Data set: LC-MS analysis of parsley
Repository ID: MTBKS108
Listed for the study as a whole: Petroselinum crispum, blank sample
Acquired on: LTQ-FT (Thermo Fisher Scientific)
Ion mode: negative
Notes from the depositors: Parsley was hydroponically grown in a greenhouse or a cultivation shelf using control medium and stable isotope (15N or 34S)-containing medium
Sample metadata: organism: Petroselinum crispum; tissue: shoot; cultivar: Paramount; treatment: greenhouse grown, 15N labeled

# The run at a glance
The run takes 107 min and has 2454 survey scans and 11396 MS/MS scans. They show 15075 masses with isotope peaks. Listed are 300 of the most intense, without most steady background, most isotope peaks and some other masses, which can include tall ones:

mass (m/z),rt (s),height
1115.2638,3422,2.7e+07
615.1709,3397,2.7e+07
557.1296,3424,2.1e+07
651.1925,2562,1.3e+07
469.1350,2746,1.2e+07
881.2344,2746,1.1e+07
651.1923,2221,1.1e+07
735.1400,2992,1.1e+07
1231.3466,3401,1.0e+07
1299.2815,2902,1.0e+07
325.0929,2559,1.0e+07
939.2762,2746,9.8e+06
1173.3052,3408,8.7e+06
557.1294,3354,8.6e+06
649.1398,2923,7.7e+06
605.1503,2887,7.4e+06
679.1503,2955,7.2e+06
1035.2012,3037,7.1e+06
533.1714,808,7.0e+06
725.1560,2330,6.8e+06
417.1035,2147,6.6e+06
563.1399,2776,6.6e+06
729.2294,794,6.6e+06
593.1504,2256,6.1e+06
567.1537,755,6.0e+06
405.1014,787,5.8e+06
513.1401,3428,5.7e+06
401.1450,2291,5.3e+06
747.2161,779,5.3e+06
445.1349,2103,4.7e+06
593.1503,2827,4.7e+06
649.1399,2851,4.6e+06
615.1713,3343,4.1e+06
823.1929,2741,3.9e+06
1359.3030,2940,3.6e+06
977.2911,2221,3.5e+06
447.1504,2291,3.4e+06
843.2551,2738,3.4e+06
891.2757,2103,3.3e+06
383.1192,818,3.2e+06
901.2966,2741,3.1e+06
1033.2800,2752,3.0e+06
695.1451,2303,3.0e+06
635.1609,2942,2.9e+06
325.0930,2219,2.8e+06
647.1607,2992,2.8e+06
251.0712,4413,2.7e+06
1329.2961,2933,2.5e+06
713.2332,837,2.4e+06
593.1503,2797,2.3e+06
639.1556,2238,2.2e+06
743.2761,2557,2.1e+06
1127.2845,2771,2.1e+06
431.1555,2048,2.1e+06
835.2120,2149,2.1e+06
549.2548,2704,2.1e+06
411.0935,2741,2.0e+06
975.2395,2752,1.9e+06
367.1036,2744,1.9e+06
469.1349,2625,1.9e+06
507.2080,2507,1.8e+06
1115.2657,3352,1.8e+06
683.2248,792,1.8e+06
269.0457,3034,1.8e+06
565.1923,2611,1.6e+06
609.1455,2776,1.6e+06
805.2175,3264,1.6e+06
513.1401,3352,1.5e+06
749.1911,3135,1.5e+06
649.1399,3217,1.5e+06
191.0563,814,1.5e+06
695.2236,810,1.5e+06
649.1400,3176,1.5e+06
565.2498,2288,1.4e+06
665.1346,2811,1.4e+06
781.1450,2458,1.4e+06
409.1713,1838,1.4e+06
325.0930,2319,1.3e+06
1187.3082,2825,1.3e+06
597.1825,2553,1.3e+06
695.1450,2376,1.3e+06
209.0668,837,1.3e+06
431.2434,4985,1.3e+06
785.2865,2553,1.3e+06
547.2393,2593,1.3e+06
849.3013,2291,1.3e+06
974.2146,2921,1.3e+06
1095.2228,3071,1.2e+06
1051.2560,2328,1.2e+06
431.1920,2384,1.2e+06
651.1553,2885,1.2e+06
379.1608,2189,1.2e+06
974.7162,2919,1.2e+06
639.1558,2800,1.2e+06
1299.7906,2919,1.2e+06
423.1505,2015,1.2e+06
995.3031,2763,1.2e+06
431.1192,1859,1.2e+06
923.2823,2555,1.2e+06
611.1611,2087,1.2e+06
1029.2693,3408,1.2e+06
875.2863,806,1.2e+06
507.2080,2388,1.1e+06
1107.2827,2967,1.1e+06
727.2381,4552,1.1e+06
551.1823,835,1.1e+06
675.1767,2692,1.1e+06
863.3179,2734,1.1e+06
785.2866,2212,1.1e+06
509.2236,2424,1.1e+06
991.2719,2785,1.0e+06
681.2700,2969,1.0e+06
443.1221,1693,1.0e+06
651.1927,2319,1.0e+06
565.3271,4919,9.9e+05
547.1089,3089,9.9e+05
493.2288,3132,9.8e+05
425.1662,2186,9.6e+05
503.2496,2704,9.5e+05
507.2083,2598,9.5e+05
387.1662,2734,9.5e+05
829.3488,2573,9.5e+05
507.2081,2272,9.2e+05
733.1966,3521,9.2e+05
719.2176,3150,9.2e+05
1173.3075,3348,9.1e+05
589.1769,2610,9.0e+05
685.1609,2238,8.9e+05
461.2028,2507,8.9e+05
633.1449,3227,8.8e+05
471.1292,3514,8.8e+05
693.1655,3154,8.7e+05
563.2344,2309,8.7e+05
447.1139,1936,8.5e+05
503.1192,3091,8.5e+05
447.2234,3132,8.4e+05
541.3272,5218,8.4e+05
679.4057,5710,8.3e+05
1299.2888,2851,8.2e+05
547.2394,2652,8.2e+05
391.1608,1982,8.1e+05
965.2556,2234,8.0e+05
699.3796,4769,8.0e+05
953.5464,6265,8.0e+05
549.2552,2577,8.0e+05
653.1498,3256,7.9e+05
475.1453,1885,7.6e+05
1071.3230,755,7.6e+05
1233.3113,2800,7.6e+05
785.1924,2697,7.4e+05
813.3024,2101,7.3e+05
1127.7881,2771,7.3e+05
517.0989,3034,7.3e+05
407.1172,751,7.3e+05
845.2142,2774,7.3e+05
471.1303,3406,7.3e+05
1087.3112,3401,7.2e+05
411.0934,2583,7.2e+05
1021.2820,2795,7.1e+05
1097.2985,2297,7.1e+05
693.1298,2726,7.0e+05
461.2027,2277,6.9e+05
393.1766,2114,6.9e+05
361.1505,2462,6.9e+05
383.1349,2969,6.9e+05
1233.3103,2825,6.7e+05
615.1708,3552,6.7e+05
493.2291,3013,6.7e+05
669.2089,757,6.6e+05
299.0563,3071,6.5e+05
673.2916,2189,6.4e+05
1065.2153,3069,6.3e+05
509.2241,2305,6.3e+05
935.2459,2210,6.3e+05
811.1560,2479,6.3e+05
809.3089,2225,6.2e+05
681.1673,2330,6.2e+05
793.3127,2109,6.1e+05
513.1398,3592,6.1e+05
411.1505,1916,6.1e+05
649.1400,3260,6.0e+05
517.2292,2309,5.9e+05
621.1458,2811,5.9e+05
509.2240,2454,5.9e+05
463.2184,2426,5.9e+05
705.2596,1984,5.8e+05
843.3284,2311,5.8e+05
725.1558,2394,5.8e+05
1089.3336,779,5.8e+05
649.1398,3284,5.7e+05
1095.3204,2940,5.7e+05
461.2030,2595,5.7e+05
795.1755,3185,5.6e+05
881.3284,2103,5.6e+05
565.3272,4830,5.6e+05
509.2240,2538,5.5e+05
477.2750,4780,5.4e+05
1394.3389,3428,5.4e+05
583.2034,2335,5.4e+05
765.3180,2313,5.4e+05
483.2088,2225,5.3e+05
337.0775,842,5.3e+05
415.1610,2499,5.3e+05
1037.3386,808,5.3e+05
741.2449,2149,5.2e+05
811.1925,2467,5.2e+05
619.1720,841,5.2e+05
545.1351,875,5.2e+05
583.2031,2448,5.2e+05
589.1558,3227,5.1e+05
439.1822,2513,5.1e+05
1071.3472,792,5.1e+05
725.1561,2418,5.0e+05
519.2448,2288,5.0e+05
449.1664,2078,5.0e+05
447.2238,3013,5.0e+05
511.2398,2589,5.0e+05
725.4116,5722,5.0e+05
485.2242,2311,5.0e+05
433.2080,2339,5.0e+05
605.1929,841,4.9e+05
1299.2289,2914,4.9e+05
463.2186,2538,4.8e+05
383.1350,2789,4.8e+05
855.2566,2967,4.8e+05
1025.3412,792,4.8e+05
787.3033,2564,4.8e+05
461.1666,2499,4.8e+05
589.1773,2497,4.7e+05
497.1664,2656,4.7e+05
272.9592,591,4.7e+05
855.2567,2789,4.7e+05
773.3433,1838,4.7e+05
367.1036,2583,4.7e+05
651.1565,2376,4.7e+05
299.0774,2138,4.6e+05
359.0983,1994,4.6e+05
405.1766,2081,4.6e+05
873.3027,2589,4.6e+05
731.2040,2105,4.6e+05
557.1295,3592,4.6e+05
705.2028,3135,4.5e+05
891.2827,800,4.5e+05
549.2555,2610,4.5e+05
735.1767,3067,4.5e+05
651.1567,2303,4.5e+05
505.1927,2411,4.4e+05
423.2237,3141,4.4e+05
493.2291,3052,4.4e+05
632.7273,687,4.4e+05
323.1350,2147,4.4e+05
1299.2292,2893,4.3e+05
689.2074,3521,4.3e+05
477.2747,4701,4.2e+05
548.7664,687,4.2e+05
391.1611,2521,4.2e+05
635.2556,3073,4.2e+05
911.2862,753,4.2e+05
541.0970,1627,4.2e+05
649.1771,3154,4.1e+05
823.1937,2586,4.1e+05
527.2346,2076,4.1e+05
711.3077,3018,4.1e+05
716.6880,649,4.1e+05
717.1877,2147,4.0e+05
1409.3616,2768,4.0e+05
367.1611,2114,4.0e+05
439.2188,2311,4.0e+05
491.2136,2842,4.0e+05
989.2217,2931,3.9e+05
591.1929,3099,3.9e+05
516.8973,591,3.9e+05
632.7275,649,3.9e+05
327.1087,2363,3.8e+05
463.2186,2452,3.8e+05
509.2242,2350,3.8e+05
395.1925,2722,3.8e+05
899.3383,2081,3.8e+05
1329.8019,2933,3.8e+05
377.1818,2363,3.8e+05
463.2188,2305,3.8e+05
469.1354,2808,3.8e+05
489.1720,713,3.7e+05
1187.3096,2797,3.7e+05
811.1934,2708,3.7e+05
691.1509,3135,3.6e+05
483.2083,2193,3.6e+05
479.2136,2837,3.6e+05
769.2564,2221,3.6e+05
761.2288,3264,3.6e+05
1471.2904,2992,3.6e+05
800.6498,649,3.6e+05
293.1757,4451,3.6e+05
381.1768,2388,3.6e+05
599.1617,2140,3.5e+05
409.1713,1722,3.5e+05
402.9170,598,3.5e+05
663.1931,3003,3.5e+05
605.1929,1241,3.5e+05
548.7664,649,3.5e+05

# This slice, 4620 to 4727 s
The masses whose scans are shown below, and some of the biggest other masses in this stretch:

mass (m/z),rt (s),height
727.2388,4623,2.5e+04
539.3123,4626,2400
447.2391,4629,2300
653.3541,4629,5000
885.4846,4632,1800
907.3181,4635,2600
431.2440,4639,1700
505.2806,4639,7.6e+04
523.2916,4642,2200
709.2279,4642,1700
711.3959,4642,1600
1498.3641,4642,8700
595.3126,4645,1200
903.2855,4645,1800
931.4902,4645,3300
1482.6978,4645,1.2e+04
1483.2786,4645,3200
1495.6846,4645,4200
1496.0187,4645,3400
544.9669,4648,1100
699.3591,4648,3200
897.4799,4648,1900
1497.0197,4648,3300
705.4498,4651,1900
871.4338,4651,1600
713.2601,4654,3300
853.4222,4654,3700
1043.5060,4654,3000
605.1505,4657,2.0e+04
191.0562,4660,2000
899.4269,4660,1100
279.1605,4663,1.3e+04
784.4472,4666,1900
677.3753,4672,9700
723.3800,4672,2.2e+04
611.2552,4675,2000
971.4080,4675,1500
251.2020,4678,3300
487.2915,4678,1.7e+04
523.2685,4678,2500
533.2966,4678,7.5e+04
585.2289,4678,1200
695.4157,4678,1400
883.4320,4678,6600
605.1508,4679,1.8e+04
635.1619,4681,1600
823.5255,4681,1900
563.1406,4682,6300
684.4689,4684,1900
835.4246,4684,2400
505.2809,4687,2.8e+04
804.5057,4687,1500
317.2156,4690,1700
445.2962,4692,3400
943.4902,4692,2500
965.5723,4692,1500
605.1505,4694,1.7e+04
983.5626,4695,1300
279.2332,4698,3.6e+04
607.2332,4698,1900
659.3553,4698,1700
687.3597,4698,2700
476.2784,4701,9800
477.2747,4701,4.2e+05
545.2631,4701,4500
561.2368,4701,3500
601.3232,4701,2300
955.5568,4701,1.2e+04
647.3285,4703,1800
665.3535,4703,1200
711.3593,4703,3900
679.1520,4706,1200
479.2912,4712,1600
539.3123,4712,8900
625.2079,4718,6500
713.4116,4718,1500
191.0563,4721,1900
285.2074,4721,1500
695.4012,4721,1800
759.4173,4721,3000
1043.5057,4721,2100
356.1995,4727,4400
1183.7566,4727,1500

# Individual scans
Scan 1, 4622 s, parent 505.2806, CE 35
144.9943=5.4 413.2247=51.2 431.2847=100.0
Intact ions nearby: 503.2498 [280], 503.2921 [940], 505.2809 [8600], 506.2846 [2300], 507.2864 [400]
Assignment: Best ion formula, uncertain: C28H41O8-. This scan alone may not settle the call. Some main peaks are unassigned, so the spectrum may be mixed.

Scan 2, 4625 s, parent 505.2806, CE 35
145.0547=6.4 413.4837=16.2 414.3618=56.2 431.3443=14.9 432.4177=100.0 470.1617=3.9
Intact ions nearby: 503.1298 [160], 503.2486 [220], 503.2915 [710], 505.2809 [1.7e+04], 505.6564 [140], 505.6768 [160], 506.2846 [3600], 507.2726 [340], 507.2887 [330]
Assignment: Best ion formula, uncertain: C28H41O8-. This scan alone may not settle the call. Some main peaks are unassigned, so the spectrum may be mixed.

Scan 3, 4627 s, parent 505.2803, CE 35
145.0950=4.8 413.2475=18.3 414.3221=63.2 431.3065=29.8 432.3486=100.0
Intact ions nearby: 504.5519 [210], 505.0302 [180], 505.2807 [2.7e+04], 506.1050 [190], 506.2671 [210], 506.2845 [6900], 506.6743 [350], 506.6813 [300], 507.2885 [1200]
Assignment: Best ion formula, uncertain: C28H41O8-. This scan alone may not settle the call. Some main peaks are unassigned, so the spectrum may be mixed.

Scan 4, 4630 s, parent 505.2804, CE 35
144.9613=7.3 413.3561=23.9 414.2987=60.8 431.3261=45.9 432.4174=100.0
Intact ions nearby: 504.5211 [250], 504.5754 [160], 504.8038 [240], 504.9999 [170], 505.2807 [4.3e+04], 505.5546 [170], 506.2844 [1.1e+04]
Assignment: Best ion formula, uncertain: C28H41O8-. This scan alone may not settle the call. Some main peaks are unassigned, so the spectrum may be mixed.

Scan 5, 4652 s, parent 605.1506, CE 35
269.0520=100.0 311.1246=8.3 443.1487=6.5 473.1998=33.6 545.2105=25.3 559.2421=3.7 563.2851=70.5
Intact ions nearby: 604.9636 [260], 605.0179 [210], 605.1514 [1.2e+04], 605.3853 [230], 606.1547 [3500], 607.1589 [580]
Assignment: Composition C28H29O15-; not identified further. This scan alone may not settle the call. Some main peaks are unassigned, so the spectrum may be mixed.

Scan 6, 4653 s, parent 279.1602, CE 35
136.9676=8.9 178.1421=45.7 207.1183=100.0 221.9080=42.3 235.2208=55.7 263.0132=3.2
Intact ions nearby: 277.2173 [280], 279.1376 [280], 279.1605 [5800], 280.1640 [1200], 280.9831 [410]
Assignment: Composition C16H23O4-; not identified further. Some main peaks are unassigned, so the spectrum may be mixed.

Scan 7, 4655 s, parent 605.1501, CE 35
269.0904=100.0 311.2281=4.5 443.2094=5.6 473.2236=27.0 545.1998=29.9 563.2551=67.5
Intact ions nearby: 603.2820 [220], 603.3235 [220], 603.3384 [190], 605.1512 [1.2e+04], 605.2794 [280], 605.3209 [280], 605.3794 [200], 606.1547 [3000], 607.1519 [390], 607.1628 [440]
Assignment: Composition C28H29O15-; not identified further. This scan alone may not settle the call. Some main peaks are unassigned, so the spectrum may be mixed.

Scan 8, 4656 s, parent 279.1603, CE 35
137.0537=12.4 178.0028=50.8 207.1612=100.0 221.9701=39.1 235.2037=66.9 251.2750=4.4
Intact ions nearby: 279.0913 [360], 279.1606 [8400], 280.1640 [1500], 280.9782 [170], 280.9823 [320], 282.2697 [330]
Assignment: Best ion formula, uncertain: C16H23O4-. Some main peaks are unassigned, so the spectrum may be mixed.

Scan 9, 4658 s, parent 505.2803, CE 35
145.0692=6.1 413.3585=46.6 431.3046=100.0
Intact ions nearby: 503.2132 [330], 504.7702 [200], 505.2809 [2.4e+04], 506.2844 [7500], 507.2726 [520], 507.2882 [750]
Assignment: Best ion formula, uncertain: C28H41O8-. This scan alone may not settle the call. Some main peaks are unassigned, so the spectrum may be mixed.

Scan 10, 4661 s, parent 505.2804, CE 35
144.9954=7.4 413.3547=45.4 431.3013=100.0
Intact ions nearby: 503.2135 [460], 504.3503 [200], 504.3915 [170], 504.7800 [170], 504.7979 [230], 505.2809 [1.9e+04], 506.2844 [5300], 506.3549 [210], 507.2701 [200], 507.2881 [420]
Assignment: Best ion formula, uncertain: C28H41O8-. This scan alone may not settle the call. Some main peaks are unassigned, so the spectrum may be mixed.

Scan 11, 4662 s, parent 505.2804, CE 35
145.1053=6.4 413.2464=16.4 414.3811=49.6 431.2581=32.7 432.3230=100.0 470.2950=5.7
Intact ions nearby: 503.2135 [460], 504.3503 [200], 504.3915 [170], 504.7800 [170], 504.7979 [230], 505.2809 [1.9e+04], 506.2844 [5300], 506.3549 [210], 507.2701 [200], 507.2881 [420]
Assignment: Best ion formula, uncertain: C28H41O8-. This scan alone may not settle the call. Some main peaks are unassigned, so the spectrum may be mixed.

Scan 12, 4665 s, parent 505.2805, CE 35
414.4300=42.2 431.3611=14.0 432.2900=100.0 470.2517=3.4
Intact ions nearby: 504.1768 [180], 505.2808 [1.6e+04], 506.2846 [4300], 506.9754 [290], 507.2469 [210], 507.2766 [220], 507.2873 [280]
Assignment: Best ion formula, uncertain: C28H41O8-. (p = 0.53).
Possible structures for C26H38O6 [M+CH3COO]- (probability): Hydrocortisone valerate, CCCCC(=O)OC1(C(=O)CO)CCC2C3CCC4=CC(=O)CCC4(C)C3C(O)CC21C: 30% | none of these: 70%
Peak assignments: 432.2900 = C26H40O5-•

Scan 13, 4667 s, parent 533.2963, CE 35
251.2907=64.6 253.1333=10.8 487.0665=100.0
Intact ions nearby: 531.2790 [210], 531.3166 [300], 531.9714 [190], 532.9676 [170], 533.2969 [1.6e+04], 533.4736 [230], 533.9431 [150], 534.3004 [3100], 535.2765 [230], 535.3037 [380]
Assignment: Best ion formula, uncertain: C26H45O11-. Another ion of the same compound would help confirm this. Some main peaks are unassigned, so the spectrum may be mixed.

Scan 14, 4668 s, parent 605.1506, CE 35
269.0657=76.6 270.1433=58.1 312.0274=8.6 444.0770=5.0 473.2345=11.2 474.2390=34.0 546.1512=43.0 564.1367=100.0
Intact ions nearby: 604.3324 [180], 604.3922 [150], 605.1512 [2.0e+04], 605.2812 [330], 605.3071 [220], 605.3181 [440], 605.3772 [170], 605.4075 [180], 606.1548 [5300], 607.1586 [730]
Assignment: Best ion formula, uncertain: C28H29O15-. This scan alone may not settle the call. Some main peaks are unassigned, so the spectrum may be mixed.

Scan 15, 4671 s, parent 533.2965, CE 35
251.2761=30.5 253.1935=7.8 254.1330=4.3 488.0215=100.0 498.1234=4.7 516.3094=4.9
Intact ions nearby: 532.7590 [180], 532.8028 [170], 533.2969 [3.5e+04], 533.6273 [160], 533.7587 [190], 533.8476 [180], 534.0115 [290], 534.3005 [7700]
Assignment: Composition C26H45O11-; not identified further. Another ion of the same compound would help confirm this. Some main peaks are unassigned, so the spectrum may be mixed.

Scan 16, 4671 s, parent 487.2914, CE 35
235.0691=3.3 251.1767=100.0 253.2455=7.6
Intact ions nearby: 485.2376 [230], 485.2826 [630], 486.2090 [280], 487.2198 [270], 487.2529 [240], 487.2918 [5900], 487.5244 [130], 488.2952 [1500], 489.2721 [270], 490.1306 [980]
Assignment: Elutes with scan 13, and together they fit one molecule, C25H44O9, as [M+HCOO]- there and [M-H]- here. That would make the ion C25H43O9-.

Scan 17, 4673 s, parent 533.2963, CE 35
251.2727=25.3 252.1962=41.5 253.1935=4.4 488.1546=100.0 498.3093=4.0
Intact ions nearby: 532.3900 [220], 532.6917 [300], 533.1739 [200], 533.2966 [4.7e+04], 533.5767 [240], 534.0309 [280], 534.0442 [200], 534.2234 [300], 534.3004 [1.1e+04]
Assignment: Composition C26H45O11-; not identified further. Another ion of the same compound would help confirm this. Some main peaks are unassigned, so the spectrum may be mixed.

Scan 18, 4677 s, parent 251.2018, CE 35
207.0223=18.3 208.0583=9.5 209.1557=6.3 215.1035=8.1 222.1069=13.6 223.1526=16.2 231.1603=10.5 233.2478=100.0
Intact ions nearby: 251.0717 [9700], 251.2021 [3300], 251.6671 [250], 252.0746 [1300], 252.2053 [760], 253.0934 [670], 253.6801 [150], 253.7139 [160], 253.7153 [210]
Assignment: Best ion formula, uncertain: C16H27O2-. Possibly formed in the source. The spectrum may be mixed.

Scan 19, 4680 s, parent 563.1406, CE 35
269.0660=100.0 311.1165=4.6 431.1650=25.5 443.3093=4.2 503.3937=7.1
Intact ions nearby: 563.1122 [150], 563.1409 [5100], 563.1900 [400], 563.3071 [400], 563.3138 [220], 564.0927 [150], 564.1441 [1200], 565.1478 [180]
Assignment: C26H27O14-; most likely C26H28O14 as [M-H]-. No structure assigned. This scan alone may not settle the call. (p = 0.92).
Possible structures for C26H28O14 [M-H]- (probability): Apiin, O=c1cc(-c2ccc(O)cc2)oc2cc(OC3OC(CO)C(O)C(O)C3OC3OCC(O)(CO)C3O)cc(O)c12: 26% | 7-O-[beta-arabinopyranosyl-(1->6)-glucosyl]apigenin, O=c1cc(-c2ccc(O)cc2)oc2cc(OC3OC(COC4OCC(O)C(O)C4O)C(O)C(O)C3O)cc(O)c12: 4% | none of these: 70%
Peak assignments: 269.0660 = C12H13O7-

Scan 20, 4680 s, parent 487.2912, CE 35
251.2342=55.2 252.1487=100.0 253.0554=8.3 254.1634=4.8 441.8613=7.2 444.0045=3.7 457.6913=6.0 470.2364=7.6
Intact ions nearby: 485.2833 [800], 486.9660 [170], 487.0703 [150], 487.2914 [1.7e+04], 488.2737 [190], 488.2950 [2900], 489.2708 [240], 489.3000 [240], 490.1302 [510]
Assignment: This mass peaks at the same time as that of scan 13, and together they fit one molecule, C25H44O9, as [M+HCOO]- there and [M-H]- here. That would make the ion C25H43O9-.

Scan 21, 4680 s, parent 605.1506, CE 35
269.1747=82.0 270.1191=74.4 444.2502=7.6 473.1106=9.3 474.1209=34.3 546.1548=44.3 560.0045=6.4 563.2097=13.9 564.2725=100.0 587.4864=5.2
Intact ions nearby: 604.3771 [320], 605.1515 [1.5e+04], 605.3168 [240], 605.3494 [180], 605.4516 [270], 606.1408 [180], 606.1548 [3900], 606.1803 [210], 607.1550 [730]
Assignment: Best ion formula, uncertain: C28H29O15-. This scan alone may not settle the call. Some main peaks are unassigned, so the spectrum may be mixed.

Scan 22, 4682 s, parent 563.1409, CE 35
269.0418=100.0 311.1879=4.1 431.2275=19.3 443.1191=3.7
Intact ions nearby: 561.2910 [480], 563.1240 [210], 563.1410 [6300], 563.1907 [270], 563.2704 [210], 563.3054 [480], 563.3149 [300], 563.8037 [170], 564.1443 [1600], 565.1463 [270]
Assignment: Composition C26H27O14-; not identified further. This scan alone may not settle the call.

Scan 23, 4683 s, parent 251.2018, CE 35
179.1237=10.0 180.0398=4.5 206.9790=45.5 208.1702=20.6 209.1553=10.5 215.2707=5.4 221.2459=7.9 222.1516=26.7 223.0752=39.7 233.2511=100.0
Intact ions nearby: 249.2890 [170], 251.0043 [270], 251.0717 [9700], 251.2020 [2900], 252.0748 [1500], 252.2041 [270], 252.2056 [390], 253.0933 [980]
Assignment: Best ion formula, uncertain: C16H27O2-. Another ion of the same compound would help confirm this. The spectrum may be mixed.

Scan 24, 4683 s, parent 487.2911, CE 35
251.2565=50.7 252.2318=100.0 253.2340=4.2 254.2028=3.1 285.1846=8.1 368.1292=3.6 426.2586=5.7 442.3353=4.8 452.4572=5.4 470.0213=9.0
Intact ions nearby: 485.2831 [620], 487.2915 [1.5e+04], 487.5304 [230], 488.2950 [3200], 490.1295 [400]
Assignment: This mass peaks at the same time as that of scan 13, and together they fit one molecule, C25H44O9, as [M+HCOO]- there and [M-H]- here. That would make the ion C25H43O9-.

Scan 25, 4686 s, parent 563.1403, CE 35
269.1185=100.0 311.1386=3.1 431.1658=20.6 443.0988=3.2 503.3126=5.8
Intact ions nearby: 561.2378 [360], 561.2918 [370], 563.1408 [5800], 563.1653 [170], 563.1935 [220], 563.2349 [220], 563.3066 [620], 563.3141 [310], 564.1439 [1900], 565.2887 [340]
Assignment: Composition C26H27O14-; not identified further. This scan alone may not settle the call. (p = 0.91).
Possible structures for C25H26O12 [M+HCOO]- (probability): 6'-Malonyl-3-Glu Medicarpin (NMR), COc1ccc2c(c1)OC1c3ccc(OC4OC(COC(=O)CC(=O)O)C(O)C(O)C4O)cc3OCC21: 12% | none of these: 88%
Peak assignments: 269.1185 = C17H17O3-

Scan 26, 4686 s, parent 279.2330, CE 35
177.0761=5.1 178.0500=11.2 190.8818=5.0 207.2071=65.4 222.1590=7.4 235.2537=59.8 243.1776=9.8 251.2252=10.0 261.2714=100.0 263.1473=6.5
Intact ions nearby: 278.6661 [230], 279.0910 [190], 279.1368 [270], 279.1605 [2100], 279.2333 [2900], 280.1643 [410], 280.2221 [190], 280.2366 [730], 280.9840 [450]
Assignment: Best ion formula, uncertain: C18H31O2-. This scan alone may not settle the call. Some main peaks are unassigned, so the spectrum may be mixed. The spectrum may be mixed.

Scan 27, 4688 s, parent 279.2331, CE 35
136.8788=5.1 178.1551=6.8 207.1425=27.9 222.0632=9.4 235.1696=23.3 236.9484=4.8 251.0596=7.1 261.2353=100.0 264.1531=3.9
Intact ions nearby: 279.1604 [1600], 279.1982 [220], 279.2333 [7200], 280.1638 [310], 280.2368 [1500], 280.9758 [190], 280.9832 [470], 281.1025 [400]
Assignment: Best ion formula, uncertain: C18H31O2-. Some main peaks are unassigned, so the spectrum may be mixed.

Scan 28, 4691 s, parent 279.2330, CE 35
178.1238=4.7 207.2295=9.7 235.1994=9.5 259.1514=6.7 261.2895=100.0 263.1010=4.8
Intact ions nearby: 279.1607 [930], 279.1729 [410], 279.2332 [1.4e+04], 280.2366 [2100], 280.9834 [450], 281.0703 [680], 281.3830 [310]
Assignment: Best ion formula, uncertain: C18H31O2-. Some main peaks are unassigned, so the spectrum may be mixed.

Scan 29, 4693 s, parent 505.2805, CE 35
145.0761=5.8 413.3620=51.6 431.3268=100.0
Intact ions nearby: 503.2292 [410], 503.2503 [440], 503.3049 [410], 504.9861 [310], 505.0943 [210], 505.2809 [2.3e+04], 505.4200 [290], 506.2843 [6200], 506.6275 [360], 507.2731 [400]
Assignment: Best ion formula, uncertain: C28H41O8-. This scan alone may not settle the call. Some main peaks are unassigned, so the spectrum may be mixed.

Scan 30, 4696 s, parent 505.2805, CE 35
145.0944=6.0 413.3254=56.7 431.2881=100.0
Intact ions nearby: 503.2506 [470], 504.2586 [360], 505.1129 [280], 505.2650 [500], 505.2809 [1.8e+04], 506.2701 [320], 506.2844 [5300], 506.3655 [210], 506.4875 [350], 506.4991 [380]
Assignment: Best ion formula, uncertain: C28H41O8-. This scan alone may not settle the call. Some main peaks are unassigned, so the spectrum may be mixed.

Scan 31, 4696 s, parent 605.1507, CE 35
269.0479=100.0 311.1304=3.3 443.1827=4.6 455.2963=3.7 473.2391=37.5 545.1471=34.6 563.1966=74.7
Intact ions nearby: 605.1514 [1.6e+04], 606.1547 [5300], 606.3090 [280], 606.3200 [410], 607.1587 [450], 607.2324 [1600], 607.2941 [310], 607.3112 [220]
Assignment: Best ion formula, uncertain: C28H29O15-. This scan alone may not settle the call.

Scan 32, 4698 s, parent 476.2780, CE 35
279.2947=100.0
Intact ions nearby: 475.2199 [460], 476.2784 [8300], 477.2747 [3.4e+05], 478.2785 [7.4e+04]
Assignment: Composition C23H43NO7P-; not identified further. This scan alone may not settle the call.

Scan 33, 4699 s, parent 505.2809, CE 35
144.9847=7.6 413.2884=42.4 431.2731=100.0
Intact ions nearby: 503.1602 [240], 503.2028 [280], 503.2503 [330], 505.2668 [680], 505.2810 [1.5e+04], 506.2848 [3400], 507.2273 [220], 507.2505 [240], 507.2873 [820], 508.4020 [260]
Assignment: Best ion formula, uncertain: C28H41O8-. This scan alone may not settle the call. Some main peaks are unassigned, so the spectrum may be mixed.

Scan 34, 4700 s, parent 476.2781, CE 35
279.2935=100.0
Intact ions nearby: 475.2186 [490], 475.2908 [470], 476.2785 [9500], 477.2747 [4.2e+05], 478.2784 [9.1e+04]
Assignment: C23H43NO7P-; most likely C23H44NO7P as [M-H]-. No structure assigned. (p = 0.92) Likely class: Glycerophospholipids. This scan alone may not settle the call.

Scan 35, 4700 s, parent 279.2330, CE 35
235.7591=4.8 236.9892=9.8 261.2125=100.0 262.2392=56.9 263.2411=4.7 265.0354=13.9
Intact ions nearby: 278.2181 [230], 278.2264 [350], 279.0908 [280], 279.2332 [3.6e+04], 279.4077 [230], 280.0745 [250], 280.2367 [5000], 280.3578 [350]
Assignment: Best ion formula, uncertain: C18H31O2-. This scan alone may not settle the call. Some main peaks are unassigned, so the spectrum may be mixed.

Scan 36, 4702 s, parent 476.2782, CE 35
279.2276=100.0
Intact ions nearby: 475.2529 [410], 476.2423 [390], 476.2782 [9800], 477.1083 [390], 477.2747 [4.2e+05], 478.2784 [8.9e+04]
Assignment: Composition C23H43NO7P-; not identified further. This scan alone may not settle the call.

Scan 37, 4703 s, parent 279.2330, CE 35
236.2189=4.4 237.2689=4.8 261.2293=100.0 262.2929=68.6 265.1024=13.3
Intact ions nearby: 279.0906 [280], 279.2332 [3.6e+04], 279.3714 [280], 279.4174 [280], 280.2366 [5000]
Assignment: Best ion formula, uncertain: C18H31O2-. This scan alone may not settle the call. Some main peaks are unassigned, so the spectrum may be mixed.

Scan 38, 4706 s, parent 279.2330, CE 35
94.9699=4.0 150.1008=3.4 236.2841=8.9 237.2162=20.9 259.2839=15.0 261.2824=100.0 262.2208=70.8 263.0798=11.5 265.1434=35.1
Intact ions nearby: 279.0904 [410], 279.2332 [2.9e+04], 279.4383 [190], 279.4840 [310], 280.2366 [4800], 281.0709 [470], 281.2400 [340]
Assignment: Best ion formula, uncertain: C18H31O2-. Some main peaks are unassigned, so the spectrum may be mixed.

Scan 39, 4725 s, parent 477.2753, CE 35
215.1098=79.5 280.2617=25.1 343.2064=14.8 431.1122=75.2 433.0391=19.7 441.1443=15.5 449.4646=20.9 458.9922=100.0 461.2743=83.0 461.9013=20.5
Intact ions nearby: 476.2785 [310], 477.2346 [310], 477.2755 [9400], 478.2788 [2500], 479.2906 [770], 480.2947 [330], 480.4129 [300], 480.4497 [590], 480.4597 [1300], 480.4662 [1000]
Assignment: Best ion formula, uncertain: C29H37N2O4-. Some main peaks are unassigned, so the spectrum may be mixed.

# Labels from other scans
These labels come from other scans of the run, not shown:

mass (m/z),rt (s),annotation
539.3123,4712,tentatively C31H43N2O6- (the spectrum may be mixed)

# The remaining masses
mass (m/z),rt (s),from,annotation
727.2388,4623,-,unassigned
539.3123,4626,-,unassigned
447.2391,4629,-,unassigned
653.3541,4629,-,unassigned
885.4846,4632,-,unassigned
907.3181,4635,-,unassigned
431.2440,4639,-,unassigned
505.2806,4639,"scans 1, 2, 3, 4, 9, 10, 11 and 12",tentatively C28H41O8- (the spectrum may be mixed)
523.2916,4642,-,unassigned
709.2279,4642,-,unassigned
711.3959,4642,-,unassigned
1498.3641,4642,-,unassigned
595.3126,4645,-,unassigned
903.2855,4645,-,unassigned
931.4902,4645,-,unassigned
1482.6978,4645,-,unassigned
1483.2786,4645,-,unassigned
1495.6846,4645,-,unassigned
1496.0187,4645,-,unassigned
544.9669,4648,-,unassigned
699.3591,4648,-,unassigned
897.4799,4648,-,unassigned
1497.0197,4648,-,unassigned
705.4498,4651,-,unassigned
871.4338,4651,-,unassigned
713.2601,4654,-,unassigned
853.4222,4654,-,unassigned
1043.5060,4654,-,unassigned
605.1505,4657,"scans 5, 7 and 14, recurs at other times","probably C28H29O15- (the spectrum may be mixed) (perhaps background, or a peak's tail)"
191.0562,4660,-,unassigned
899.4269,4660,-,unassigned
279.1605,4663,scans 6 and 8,probably C16H23O4- (the spectrum may be mixed)
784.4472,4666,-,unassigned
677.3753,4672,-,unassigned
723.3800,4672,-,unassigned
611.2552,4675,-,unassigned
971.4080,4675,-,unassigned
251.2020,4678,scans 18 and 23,tentatively C16H27O2- (the spectrum may be mixed)
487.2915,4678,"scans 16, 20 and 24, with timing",probably [M-H]- of the molecule that gives 533.2966 (tentatively C25H44O9)
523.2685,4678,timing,probably [M+Cl]- of the molecule that gives 533.2966 (tentatively C25H44O9)
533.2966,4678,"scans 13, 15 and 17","tentatively C26H45O11- (the spectrum may be mixed), which with 487.2915 and 523.2685 fits [M+HCOO]- of C25H44O9"
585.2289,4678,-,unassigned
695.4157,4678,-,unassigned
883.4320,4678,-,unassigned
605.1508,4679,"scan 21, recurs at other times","tentatively C28H29O15- (the spectrum may be mixed) (perhaps background, or a peak's tail)"
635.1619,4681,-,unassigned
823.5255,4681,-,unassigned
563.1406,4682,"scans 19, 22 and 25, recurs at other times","probably C26H28O14 [M-H]- (perhaps background, or a peak's tail)"
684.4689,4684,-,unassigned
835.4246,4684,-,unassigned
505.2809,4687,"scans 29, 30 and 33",tentatively C28H41O8- (the spectrum may be mixed)
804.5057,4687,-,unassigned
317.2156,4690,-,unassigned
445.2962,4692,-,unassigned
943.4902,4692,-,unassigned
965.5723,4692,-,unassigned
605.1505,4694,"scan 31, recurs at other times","tentatively C28H29O15- (perhaps background, or a peak's tail)"
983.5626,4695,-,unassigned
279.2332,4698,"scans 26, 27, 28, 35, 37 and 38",tentatively C18H31O2- (the spectrum may be mixed)
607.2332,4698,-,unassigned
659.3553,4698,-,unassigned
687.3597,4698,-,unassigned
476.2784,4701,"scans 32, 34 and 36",probably C23H44NO7P [M-H]-
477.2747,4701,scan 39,"tentatively C29H37N2O4- (the spectrum may be mixed), which with 545.2631 and 955.5568 fits [M-H]- of C29H38N2O4"
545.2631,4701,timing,probably [M-H+HCOONa]- of the molecule that gives 477.2747 (tentatively C29H38N2O4)
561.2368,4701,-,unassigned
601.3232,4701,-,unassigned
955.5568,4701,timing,probably [2M-H]- of the molecule that gives 477.2747 (tentatively C29H38N2O4)
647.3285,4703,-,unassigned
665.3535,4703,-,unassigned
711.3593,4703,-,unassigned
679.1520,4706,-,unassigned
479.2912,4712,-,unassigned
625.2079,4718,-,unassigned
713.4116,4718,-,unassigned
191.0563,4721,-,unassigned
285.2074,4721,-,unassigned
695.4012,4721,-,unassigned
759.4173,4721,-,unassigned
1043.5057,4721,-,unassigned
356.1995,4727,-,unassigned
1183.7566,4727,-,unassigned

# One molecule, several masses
- At 4678 s, 3 masses probably come from one molecule, C25H44O9: 533.2966 [M+HCOO]-, 487.2915 [M-H]- and 523.2685 [M+Cl]-.
- At 4701 s, 3 masses probably come from one molecule, C29H38N2O4: 477.2747 [M-H]-, 545.2631 [M-H+HCOONa]- and 955.5568 [2M-H]-.